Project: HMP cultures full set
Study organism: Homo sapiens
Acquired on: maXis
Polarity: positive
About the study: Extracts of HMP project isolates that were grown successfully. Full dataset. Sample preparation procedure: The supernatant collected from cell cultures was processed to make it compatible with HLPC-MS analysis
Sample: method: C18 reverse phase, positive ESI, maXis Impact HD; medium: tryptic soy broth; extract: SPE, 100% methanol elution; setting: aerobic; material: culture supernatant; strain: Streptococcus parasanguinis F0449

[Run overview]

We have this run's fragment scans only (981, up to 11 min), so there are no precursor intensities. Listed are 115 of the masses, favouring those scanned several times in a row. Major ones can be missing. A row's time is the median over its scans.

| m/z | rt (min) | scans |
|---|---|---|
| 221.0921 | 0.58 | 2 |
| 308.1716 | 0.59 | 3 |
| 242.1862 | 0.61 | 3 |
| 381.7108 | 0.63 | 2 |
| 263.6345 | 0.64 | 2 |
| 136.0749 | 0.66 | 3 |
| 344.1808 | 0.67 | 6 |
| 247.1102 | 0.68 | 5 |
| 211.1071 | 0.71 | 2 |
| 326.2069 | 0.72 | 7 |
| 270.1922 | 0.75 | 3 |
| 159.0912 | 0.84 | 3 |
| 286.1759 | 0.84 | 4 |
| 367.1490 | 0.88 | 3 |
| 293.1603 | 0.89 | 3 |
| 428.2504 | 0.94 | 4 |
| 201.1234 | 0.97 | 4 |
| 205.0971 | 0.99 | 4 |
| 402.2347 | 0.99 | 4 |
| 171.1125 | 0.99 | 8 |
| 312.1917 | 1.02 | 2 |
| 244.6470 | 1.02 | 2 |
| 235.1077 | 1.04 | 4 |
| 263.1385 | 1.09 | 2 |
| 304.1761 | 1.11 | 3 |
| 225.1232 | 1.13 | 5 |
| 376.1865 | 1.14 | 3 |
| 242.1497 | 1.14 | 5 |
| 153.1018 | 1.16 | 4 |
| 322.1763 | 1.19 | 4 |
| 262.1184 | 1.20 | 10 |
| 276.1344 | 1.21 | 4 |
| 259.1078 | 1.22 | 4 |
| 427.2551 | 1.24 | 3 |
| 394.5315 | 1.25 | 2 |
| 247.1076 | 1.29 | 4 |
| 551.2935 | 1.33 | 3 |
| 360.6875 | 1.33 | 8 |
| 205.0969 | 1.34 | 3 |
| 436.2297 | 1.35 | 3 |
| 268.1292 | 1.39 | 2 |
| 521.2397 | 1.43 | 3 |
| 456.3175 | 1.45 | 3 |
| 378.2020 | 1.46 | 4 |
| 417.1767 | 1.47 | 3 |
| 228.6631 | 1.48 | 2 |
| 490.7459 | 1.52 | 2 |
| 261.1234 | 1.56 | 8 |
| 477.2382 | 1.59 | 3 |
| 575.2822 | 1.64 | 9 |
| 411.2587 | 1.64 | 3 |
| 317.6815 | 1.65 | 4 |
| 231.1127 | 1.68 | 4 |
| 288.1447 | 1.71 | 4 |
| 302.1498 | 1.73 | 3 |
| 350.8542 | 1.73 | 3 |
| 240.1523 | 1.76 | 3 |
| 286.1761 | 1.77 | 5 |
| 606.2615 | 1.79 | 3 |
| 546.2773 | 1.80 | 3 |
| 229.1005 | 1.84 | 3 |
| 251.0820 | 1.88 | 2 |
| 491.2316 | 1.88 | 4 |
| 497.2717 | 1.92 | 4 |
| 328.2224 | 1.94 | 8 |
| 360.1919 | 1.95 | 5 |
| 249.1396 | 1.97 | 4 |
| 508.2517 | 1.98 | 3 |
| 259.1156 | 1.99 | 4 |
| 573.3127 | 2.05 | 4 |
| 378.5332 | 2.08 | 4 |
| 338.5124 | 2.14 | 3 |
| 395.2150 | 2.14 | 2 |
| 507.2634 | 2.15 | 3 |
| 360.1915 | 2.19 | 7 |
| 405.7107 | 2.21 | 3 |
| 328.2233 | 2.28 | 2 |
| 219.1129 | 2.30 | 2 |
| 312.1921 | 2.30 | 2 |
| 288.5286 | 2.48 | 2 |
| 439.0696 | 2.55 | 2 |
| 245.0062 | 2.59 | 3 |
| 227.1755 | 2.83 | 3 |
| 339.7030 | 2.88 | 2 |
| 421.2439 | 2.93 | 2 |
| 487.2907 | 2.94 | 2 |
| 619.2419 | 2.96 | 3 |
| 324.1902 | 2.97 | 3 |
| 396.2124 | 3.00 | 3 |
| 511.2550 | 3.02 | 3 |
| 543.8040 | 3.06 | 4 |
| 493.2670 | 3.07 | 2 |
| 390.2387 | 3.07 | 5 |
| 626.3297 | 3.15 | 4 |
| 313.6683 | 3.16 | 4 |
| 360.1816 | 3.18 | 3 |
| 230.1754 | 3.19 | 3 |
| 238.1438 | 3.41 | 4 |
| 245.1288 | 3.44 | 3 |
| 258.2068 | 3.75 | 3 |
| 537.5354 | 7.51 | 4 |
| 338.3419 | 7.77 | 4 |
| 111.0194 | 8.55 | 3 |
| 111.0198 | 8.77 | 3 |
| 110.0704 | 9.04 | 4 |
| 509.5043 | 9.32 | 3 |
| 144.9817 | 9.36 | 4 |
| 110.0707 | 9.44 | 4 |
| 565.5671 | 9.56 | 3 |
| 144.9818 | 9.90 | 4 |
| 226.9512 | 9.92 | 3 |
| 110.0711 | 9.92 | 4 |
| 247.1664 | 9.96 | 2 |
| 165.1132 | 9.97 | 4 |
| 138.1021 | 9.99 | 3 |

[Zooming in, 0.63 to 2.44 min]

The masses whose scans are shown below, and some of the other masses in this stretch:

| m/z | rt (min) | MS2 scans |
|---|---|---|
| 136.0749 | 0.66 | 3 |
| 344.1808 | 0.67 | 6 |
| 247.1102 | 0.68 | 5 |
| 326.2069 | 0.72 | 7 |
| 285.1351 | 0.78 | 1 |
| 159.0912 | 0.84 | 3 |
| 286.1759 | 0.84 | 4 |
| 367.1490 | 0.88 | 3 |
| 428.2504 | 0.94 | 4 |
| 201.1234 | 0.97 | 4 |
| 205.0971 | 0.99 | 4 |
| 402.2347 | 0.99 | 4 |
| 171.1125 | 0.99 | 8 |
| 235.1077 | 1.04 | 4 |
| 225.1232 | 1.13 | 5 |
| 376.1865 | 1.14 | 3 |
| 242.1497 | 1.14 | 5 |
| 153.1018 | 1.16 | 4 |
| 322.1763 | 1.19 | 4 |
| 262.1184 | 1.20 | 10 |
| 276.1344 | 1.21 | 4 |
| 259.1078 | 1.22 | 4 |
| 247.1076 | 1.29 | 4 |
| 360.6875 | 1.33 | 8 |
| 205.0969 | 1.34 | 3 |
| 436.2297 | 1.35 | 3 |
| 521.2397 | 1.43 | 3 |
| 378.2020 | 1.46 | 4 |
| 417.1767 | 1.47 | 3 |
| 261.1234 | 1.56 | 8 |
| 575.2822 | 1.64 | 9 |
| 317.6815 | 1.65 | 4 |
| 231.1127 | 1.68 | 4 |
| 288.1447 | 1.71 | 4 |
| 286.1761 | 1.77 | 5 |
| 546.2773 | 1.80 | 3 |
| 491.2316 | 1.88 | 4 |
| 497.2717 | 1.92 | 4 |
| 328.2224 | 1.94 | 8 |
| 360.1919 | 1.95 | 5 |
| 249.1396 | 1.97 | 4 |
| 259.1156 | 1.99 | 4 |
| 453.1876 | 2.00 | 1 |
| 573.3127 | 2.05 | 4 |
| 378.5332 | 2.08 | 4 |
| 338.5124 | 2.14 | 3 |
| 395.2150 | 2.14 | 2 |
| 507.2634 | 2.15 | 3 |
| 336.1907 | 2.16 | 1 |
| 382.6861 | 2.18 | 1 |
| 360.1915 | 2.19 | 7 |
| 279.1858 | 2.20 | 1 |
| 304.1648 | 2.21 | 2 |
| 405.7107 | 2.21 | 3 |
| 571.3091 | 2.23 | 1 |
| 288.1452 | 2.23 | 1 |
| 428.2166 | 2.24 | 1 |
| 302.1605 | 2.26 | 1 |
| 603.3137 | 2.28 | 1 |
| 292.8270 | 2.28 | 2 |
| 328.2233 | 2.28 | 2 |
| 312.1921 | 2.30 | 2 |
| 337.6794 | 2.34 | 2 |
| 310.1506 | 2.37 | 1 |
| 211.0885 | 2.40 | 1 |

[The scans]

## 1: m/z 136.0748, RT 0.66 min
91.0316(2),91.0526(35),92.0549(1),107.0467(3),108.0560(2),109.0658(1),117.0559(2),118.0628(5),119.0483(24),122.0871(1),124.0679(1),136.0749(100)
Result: Composition C8H10NO+; not identified further. Possibly formed in the source.

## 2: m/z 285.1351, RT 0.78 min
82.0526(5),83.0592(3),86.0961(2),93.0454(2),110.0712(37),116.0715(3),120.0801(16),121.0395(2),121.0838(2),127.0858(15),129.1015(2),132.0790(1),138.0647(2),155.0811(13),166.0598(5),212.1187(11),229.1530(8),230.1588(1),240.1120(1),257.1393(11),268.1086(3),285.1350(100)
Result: Likely formula C15H16N4O2 ([M+H]+, ion C15H17N4O2+). Likely class: Carboxylic acids and derivatives.
Candidates, with the chance of each:
  0.47 CYCLO(-HIS-PHE), O=C1NC(Cc2cnc[nH]2)C(=O)NC1Cc1ccccc1 as [M+H]+
  0.04 Phe-his, NC(Cc1ccccc1)C(=O)NC(Cc1cnc[nH]1)C(=O)O as [M+H-H2O]+
  0.49 other
Assigned peaks:
  83.0592 C4H7N2+
  86.0961 C5H12N+
  110.0712 C5H8N3+
  120.0801 C8H10N+
  121.0395 C6H5N2O+
  127.0858 C6H11N2O+
  138.0647 C6H8N3O+
  155.0811 C7H11N2O2+
  166.0598 C7H8N3O2+
  257.1393 C14H17N4O+ (CO lost)
  268.1086 C15H14N3O2+ (NH3 lost)
  285.1350 precursor

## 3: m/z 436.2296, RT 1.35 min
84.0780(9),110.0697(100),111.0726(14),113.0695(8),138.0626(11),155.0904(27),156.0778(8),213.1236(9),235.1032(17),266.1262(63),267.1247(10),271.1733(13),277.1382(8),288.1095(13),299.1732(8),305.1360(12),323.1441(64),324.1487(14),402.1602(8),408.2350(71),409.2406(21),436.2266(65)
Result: Likely formula C19H29N7O5 ([M+H]+, ion C19H30N7O5+). A better scan would help confirm this.
Assigned peaks:
  213.1236 C10H17N2O3+
  235.1032 C7H15N4O5+
  266.1262 C16H16N3O+
  271.1733 C10H21N7O2+•
  277.1382 C12H17N6O2+
  323.1441 C13H19N6O4+
  408.2350 C18H30N7O4+ (CO lost)
  436.2266 precursor

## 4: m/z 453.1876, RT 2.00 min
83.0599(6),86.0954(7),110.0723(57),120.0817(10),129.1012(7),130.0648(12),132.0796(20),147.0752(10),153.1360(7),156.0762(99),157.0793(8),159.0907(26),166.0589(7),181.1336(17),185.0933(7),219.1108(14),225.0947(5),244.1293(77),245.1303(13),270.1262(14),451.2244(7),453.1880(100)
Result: Ion formula probably C22H25N6O5+.
Assigned peaks:
  83.0599 C4H7N2+
  86.0954 C5H12N+
  129.1012 C6H13N2O+
  130.0648 C9H8N+
  132.0796 C9H10N+
  147.0752 C5H11N2O3+
  156.0762 C6H10N3O2+
  159.0907 C10H11N2+
  181.1336 C10H17N2O+
  453.1880 precursor

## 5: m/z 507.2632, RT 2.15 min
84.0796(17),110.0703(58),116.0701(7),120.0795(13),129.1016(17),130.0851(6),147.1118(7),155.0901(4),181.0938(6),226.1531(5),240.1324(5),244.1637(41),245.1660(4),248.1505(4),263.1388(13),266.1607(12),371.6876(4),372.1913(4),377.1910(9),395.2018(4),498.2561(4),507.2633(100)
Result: Small ions: 147.1118 C6H15N2O2+, 120.0795 C8H10N+, 116.0701 C5H10NO2+, 110.0703 C5H8N3+, 84.0796 C5H10N+. Commonly read as 120.0795 (phenylalanine immonium), 110.0703 (histidine immonium), 84.0796 (lysine or pipecolate immonium), though other structures fit.

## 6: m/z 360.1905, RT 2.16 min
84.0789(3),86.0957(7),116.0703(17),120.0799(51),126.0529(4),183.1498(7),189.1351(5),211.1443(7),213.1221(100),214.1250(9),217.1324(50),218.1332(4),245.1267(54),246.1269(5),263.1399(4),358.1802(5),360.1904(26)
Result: [M+H]+ of C19H25N3O4; probably Phe-Pro-Pro, NC(Cc1ccccc1)C(=O)N1CCCC1C(=O)N1CCCC1C(=O)O or a near isomer. Likely class: Polypeptides.
Assigned peaks:
  86.0957 C5H12N+
  116.0703 C5H10NO2+
  120.0799 C8H10N+
  211.1443 C11H19N2O2+
  213.1221 C10H17N2O3+
  217.1324 C13H17N2O+
  245.1267 C14H17N2O2+
  246.1269 C18H16N+
  360.1904 precursor

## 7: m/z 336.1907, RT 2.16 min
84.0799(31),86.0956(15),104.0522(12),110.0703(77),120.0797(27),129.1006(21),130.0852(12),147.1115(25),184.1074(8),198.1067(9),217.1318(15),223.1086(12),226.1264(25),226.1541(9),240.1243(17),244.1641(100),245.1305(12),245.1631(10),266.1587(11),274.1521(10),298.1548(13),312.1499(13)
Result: Likely formula C17H25N3O4 ([M+H]+, ion C17H26N3O4+). A better scan would help confirm this.
Candidates for C17H25N3O4 [M+H]+, with the chance of each:
  0.27 Leu-Phe-Gly, CC(C)CC(N)C(=O)NC(Cc1ccccc1)C(=O)NCC(=O)O
  0.05 Ile-Phe-Gly, CCC(C)C(N)C(=O)NC(Cc1ccccc1)C(=O)NCC(=O)O
  0.68 other
Assigned peaks:
  84.0799 C5H10N+
  86.0956 C5H12N+
  110.0703 C5H8N3+
  120.0797 C8H10N+
  130.0852 C6H12NO2+
  147.1115 C6H15N2O2+
  184.1074 C8H14N3O2+
  217.1318 C13H17N2O+
  223.1086 C14H13N3+•
  226.1541 C11H20N3O2+
  240.1243 C15H16N2O+•
  244.1641 C11H22N3O3+ (C6H4O lost)
  245.1631 C15H21N2O+ (C2H5NO3 lost)

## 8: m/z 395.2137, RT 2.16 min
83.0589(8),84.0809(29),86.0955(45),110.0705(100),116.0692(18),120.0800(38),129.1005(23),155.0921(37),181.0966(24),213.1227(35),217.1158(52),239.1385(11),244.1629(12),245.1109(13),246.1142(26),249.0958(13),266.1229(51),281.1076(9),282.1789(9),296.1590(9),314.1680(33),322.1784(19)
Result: Small ions: 120.0800 C8H10N+, 116.0692 C5H10NO2+, 110.0705 C5H8N3+, 86.0955 C5H12N+, 84.0809 C5H10N+. Commonly read as 120.0800 (phenylalanine immonium), 110.0705 (histidine immonium), 86.0955 (leucine or isoleucine immonium), though other structures fit.

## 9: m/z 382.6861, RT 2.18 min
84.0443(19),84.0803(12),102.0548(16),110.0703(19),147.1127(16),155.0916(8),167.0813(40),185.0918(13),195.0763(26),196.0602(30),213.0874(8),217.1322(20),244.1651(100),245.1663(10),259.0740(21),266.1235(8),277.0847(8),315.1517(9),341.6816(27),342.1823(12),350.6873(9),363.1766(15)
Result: Small ions: 155.0916 C6H11N4O+, 110.0703 C5H8N3+, 102.0548 C4H8NO2+, 84.0803 C5H10N+, 84.0443 C4H6NO+. Commonly read as 110.0703 (histidine immonium), 84.0443 (glutamate or glutamine fragment), though other structures fit.

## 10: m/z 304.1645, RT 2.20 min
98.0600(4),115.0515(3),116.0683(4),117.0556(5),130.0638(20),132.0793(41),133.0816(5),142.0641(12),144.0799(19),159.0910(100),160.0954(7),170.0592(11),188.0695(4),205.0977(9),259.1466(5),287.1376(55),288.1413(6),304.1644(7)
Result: Tentatively tryptophylvaline, CC(C)C(NC(=O)C(N)Cc1c[nH]c2ccccc12)C(=O)O or a related isomer (C16H21N3O3, [M+H]+). Likely class: Carboxylic acids and derivatives.
Assigned peaks:
  98.0600 C5H8NO+
  130.0638 C9H8N+
  132.0793 C9H10N+
  142.0641 C10H8N+
  144.0799 C10H10N+
  159.0910 C10H11N2+
  170.0592 C11H8NO+
  287.1376 C16H19N2O3+ (NH3 lost)
  304.1644 precursor

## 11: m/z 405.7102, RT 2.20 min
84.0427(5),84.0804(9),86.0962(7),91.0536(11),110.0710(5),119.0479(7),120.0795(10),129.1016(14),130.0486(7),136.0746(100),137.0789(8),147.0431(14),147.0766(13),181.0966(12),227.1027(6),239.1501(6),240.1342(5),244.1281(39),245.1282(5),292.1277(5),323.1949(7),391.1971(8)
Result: Small ions: 130.0486 C5H8NO3+, 120.0795 C8H10N+, 91.0536 C7H7+, 86.0962 C5H12N+, 84.0804 C5H10N+.

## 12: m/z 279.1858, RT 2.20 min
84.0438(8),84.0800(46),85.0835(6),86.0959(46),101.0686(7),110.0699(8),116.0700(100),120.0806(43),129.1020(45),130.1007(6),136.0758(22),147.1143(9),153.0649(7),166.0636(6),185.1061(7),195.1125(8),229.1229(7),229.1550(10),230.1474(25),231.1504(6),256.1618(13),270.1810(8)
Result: Ion formula probably C19H23N2+. A better scan would help confirm this. Much of the strong signal is not assigned to this ion.

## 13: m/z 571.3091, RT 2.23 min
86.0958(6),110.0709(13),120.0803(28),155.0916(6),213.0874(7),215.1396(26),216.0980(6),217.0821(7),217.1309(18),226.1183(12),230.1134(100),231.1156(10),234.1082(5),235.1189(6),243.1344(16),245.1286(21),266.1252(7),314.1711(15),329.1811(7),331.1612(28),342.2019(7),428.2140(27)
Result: Tentatively CCC(C)C(NC(=O)C(N)CCC(=O)O)C(=O)NC(C(=O)N1CCCC1C(=O)NC(CC(N)=O)C(=O)O)C(C)C or a related isomer (C25H42N6O9, [M+H]+).
Candidates for C25H42N6O9 [M+H]+, with the chance of each:
  0.13 CCC(C)C(NC(=O)C(N)CCC(=O)O)C(=O)NC(C(=O)N1CCCC1C(=O)NC(CC(N)=O)C(=O)O)C(C)C
  0.87 other
Assigned peaks:
  86.0958 C5H12N+
  110.0709 C5H8N3+
  120.0803 C8H10N+
  155.0916 C6H11N4O+
  215.1396 C13H17N3+•
  226.1183 C10H16N3O3+
  230.1134 C9H16N3O4+
  234.1082 C8H16N3O5+
  235.1189 C11H15N4O2+
  245.1286 C14H17N2O2+
  342.2019 C16H28N3O5+

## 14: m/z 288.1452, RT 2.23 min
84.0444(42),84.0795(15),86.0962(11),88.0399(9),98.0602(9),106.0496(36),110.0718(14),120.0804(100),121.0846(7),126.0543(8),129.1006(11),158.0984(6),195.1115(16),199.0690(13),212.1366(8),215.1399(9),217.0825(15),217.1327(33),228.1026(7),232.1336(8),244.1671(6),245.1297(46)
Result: Small ions: 120.0804 C8H10N+, 106.0496 C3H8NO3+, 98.0602 C5H8NO+, 88.0399 C3H6NO2+, 86.0962 C5H12N+, 84.0795 C5H10N+, 84.0444 C4H6NO+. Commonly read as 120.0804 (phenylalanine immonium), 84.0795 (lysine or pipecolate immonium), 84.0444 (glutamate or glutamine fragment), though other structures fit.

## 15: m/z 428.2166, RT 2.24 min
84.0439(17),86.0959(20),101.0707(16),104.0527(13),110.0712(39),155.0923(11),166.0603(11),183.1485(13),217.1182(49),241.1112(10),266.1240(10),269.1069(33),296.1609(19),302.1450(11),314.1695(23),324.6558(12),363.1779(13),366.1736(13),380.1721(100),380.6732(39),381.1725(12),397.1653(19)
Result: Small ions: 101.0707 C4H9N2O+, 86.0959 C5H12N+, 84.0439 C4H6NO+. Commonly read as 86.0959 (leucine or isoleucine immonium), 84.0439 (glutamate or glutamine fragment), though other structures fit.

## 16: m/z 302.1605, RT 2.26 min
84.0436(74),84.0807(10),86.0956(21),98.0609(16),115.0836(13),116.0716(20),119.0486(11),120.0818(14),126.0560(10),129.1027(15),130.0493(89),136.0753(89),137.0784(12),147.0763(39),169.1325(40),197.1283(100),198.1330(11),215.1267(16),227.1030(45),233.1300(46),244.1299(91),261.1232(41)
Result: Small ions: 136.0753 C8H10NO+, 130.0493 C5H8NO3+, 86.0956 C5H12N+, 84.0807 C5H10N+, 84.0436 C4H6NO+. Commonly read as 136.0753 (tyrosine immonium), 86.0956 (leucine or isoleucine immonium), 84.0436 (glutamate or glutamine fragment), though other structures fit.

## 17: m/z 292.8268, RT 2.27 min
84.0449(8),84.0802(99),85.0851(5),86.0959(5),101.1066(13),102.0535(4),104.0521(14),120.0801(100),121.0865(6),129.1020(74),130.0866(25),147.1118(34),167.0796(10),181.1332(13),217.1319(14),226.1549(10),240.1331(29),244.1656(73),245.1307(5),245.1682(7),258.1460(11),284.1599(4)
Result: Small ions: 84.0802 C5H10N+, 84.0449 C4H6NO+. Commonly read as 84.0802 (lysine or pipecolate immonium), though other structures fit.

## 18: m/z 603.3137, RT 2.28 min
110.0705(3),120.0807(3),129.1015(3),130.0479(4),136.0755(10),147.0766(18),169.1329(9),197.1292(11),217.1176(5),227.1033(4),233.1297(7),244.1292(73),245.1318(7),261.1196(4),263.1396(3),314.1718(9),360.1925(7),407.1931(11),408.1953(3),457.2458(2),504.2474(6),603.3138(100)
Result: [M+H]+ of C29H42N6O8; probably CC(C)C(N)C(=O)N1CCCC1C(=O)NC(Cc1ccc(O)cc1)C(=O)N1CCCC1C(=O)NC(CCC(N)=O)C(=O)O or a near isomer.
Assigned peaks:
  110.0705 C5H8N3+
  129.1015 C6H13N2O+
  136.0755 C8H10NO+
  147.0766 C5H11N2O3+
  169.1329 C9H17N2O+
  227.1033 C11H11N6+
  244.1292 C10H18N3O4+

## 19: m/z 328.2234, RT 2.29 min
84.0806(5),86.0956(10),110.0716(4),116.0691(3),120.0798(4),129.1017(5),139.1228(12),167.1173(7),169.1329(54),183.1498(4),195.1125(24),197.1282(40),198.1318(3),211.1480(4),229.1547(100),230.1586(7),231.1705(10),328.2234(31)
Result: Likely formula C16H29N3O4 ([M+H]+, ion C16H30N3O4+).
Candidates for C16H29N3O4 [M+H]+, with the chance of each:
  0.09 Diprotin B, CC(C)CC(NC(=O)C1CCCN1C(=O)C(N)C(C)C)C(=O)O
  0.04 CCC(C)C(NC(=O)C1CCCN1C(=O)C(N)C(C)C)C(=O)O
  0.87 other
Assigned peaks:
  84.0806 C5H10N+
  86.0956 C5H12N+
  120.0798 C8H10N+
  129.1017 C6H13N2O+
  139.1228 C8H15N2+
  167.1173 C9H15N2O+
  169.1329 C9H17N2O+
  195.1125 C10H15N2O2+
  197.1282 C10H17N2O2+
  229.1547 C11H21N2O3+ (C5H9NO lost)
  231.1705 C11H23N2O3+ (C5H7NO lost)
  328.2234 precursor

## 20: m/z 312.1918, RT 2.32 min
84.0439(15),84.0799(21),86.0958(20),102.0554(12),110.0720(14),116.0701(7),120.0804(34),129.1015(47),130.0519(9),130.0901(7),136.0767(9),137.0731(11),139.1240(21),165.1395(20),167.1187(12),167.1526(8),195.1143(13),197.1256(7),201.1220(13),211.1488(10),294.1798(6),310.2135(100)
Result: Small ions: 120.0804 C8H10N+, 116.0701 C5H10NO2+, 102.0554 C4H8NO2+, 86.0958 C5H12N+, 84.0799 C5H10N+, 84.0439 C4H6NO+. Commonly read as 120.0804 (phenylalanine immonium), 86.0958 (leucine or isoleucine immonium), 84.0799 (lysine or pipecolate immonium), though other structures fit.

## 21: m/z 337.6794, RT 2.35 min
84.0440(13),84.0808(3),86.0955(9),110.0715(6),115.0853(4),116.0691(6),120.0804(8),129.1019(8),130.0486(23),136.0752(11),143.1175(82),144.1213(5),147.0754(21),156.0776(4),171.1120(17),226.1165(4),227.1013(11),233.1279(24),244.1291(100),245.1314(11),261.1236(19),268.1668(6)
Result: Small ions: 130.0486 C5H8NO3+, 120.0804 C8H10N+, 86.0955 C5H12N+, 84.0440 C4H6NO+.

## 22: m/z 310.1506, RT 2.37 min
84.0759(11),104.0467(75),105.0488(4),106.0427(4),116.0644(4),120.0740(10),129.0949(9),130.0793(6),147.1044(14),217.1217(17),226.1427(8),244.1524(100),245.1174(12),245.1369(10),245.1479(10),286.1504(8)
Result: No confident match or formula.

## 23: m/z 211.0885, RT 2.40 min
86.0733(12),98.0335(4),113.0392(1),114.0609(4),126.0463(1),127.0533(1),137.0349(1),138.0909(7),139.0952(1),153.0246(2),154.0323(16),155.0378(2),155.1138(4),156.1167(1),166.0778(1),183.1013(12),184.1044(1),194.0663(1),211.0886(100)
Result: Small ions: 98.0335 C3H4N3O+.

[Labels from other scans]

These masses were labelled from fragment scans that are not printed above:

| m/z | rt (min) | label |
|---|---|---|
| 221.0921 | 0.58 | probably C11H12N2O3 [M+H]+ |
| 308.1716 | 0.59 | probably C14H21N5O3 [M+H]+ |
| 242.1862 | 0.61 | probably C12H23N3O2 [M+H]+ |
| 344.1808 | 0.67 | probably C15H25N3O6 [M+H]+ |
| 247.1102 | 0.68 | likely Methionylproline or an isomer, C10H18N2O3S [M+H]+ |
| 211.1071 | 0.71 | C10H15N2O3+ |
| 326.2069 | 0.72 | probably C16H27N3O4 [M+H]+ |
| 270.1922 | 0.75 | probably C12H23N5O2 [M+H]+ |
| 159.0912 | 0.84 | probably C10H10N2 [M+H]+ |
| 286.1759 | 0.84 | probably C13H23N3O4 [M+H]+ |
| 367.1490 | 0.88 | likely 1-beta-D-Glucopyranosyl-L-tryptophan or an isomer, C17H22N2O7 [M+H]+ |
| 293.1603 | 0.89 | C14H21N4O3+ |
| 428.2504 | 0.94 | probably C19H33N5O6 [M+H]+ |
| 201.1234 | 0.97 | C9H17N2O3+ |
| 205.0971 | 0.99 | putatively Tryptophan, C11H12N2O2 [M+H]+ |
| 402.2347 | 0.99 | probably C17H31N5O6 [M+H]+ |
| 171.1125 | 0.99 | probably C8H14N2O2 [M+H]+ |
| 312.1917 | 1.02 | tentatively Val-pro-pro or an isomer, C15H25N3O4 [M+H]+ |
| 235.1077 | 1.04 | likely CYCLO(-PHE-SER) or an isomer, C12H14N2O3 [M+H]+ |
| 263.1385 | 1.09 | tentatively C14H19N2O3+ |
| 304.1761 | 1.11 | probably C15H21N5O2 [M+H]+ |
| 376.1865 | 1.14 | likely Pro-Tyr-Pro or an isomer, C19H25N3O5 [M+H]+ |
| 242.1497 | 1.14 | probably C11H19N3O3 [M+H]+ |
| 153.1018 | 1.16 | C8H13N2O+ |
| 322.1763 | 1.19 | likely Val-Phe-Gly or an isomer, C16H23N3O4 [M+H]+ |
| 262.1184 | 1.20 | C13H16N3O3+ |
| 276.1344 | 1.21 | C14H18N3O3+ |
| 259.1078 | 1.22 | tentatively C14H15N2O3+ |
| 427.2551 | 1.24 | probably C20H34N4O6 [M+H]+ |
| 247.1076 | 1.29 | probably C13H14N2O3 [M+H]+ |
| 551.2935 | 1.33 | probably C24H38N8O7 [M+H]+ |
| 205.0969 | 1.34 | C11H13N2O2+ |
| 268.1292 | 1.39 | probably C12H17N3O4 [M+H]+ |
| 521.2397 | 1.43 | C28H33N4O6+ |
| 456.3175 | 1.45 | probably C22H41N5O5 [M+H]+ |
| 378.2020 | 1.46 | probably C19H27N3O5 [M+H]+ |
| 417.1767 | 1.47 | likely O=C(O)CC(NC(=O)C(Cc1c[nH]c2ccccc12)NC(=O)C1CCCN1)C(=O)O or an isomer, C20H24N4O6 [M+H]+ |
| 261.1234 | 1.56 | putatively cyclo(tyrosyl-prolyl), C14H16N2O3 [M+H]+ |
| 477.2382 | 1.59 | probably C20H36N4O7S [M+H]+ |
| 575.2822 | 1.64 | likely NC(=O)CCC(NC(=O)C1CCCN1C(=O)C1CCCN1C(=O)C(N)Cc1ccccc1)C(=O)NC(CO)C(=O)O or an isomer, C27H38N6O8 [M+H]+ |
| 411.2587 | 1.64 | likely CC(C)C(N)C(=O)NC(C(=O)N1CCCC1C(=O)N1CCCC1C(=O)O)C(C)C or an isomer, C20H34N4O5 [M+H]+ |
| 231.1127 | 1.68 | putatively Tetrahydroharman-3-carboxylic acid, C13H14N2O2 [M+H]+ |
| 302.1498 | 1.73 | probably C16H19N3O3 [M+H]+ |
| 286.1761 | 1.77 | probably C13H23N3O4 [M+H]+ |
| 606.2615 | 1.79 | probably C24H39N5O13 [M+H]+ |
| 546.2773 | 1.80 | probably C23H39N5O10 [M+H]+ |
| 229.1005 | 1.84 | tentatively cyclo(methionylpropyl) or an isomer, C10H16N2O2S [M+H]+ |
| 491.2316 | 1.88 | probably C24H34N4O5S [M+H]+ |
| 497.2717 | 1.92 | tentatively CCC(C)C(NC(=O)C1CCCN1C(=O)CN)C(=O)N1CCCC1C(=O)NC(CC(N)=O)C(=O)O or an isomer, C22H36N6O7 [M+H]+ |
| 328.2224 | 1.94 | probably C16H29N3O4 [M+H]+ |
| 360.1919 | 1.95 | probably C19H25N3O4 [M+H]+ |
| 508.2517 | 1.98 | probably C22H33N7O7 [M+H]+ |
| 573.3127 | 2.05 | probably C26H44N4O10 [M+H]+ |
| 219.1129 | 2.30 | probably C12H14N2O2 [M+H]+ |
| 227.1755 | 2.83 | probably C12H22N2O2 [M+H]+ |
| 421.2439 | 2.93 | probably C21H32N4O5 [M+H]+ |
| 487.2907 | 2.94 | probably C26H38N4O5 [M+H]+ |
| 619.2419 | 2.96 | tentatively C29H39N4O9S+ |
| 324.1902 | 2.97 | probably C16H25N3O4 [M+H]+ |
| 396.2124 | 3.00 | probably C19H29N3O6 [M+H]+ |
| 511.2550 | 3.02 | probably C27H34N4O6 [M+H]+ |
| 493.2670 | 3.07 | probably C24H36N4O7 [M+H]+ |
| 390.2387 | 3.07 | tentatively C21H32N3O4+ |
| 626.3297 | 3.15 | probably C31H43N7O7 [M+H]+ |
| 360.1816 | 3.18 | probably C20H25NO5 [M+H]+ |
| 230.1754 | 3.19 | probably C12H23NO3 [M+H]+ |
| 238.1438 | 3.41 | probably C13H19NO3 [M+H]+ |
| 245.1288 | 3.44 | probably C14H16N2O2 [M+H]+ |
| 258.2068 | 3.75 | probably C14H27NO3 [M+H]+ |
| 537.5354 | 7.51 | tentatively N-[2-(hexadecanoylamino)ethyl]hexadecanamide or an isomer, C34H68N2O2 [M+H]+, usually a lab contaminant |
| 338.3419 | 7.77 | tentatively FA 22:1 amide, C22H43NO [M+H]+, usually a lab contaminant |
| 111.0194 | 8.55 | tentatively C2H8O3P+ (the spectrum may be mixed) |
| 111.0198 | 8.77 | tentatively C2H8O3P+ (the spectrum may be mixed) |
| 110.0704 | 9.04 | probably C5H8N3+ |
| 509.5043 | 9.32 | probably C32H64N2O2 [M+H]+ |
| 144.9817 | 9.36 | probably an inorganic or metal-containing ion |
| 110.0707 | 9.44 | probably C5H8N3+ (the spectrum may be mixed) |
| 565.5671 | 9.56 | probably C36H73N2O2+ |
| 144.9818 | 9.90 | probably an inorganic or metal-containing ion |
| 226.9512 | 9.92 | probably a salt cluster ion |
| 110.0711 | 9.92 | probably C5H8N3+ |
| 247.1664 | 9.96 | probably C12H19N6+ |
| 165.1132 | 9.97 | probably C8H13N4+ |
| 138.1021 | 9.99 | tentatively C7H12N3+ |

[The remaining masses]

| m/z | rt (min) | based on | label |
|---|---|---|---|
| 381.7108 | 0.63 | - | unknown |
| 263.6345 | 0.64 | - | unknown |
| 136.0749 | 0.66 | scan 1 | probably C8H10NO+ |
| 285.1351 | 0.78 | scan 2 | probably C15H16N4O2 [M+H]+ |
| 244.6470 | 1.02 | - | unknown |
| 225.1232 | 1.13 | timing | probably [M+H-NH3]+ of the molecule that gives 242.1497 (C11H19N3O3) |
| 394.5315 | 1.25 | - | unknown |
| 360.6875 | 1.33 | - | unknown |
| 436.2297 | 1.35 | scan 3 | probably C19H29N7O5 [M+H]+ |
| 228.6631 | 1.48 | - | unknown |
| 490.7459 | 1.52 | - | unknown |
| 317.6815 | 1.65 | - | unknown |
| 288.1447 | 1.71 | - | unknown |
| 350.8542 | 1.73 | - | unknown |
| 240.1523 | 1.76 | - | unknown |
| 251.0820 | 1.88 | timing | probably [M+Na]+ of the molecule that gives 229.1005 (tentatively cyclo(methionylpropyl) or an isomer) |
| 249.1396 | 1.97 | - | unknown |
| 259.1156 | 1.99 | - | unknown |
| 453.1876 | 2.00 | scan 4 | tentatively C22H25N6O5+ |
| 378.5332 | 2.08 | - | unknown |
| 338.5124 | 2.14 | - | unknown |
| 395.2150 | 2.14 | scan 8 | unknown |
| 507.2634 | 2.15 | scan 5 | unknown |
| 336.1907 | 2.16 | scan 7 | probably C17H25N3O4 [M+H]+ |
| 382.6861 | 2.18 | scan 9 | unknown |
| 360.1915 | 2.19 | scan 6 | likely Phe-Pro-Pro or an isomer, C19H25N3O4 [M+H]+ |
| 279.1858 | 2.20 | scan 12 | tentatively C19H23N2+ (the spectrum may be mixed) |
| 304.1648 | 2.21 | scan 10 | tentatively tryptophylvaline or an isomer, C16H21N3O3 [M+H]+ |
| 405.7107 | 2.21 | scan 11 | unknown |
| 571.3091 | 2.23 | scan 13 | tentatively CCC(C)C(NC(=O)C(N)CCC(=O)O)C(=O)NC(C(=O)N1CCCC1C(=O)NC(CC(N)=O)C(=O)O)C(C)C or an isomer, C25H42N6O9 [M+H]+ |
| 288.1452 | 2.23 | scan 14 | unknown |
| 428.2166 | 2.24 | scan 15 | unknown |
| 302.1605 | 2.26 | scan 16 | unknown |
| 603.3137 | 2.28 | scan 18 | likely CC(C)C(N)C(=O)N1CCCC1C(=O)NC(Cc1ccc(O)cc1)C(=O)N1CCCC1C(=O)NC(CCC(N)=O)C(=O)O or an isomer, C29H42N6O8 [M+H]+ |
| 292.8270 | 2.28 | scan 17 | unknown |
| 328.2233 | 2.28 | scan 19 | probably C16H29N3O4 [M+H]+ |
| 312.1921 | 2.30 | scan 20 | unknown |
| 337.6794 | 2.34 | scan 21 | unknown |
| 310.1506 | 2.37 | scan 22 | unknown |
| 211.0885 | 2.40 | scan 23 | unknown |
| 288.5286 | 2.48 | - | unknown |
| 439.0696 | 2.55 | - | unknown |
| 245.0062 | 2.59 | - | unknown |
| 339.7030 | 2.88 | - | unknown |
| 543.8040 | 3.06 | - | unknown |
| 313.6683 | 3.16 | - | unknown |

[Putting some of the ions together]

- At 1.14 min, 2 masses probably come from one molecule, C11H19N3O3: 242.1497 [M+H]+ and 225.1232 [M+H-NH3]+.
- At 1.84 min, 2 masses probably come from one molecule, tentatively cyclo(methionylpropyl) or an isomer (C10H16N2O2S): 229.1005 [M+H]+ and 251.0820 [M+Na]+.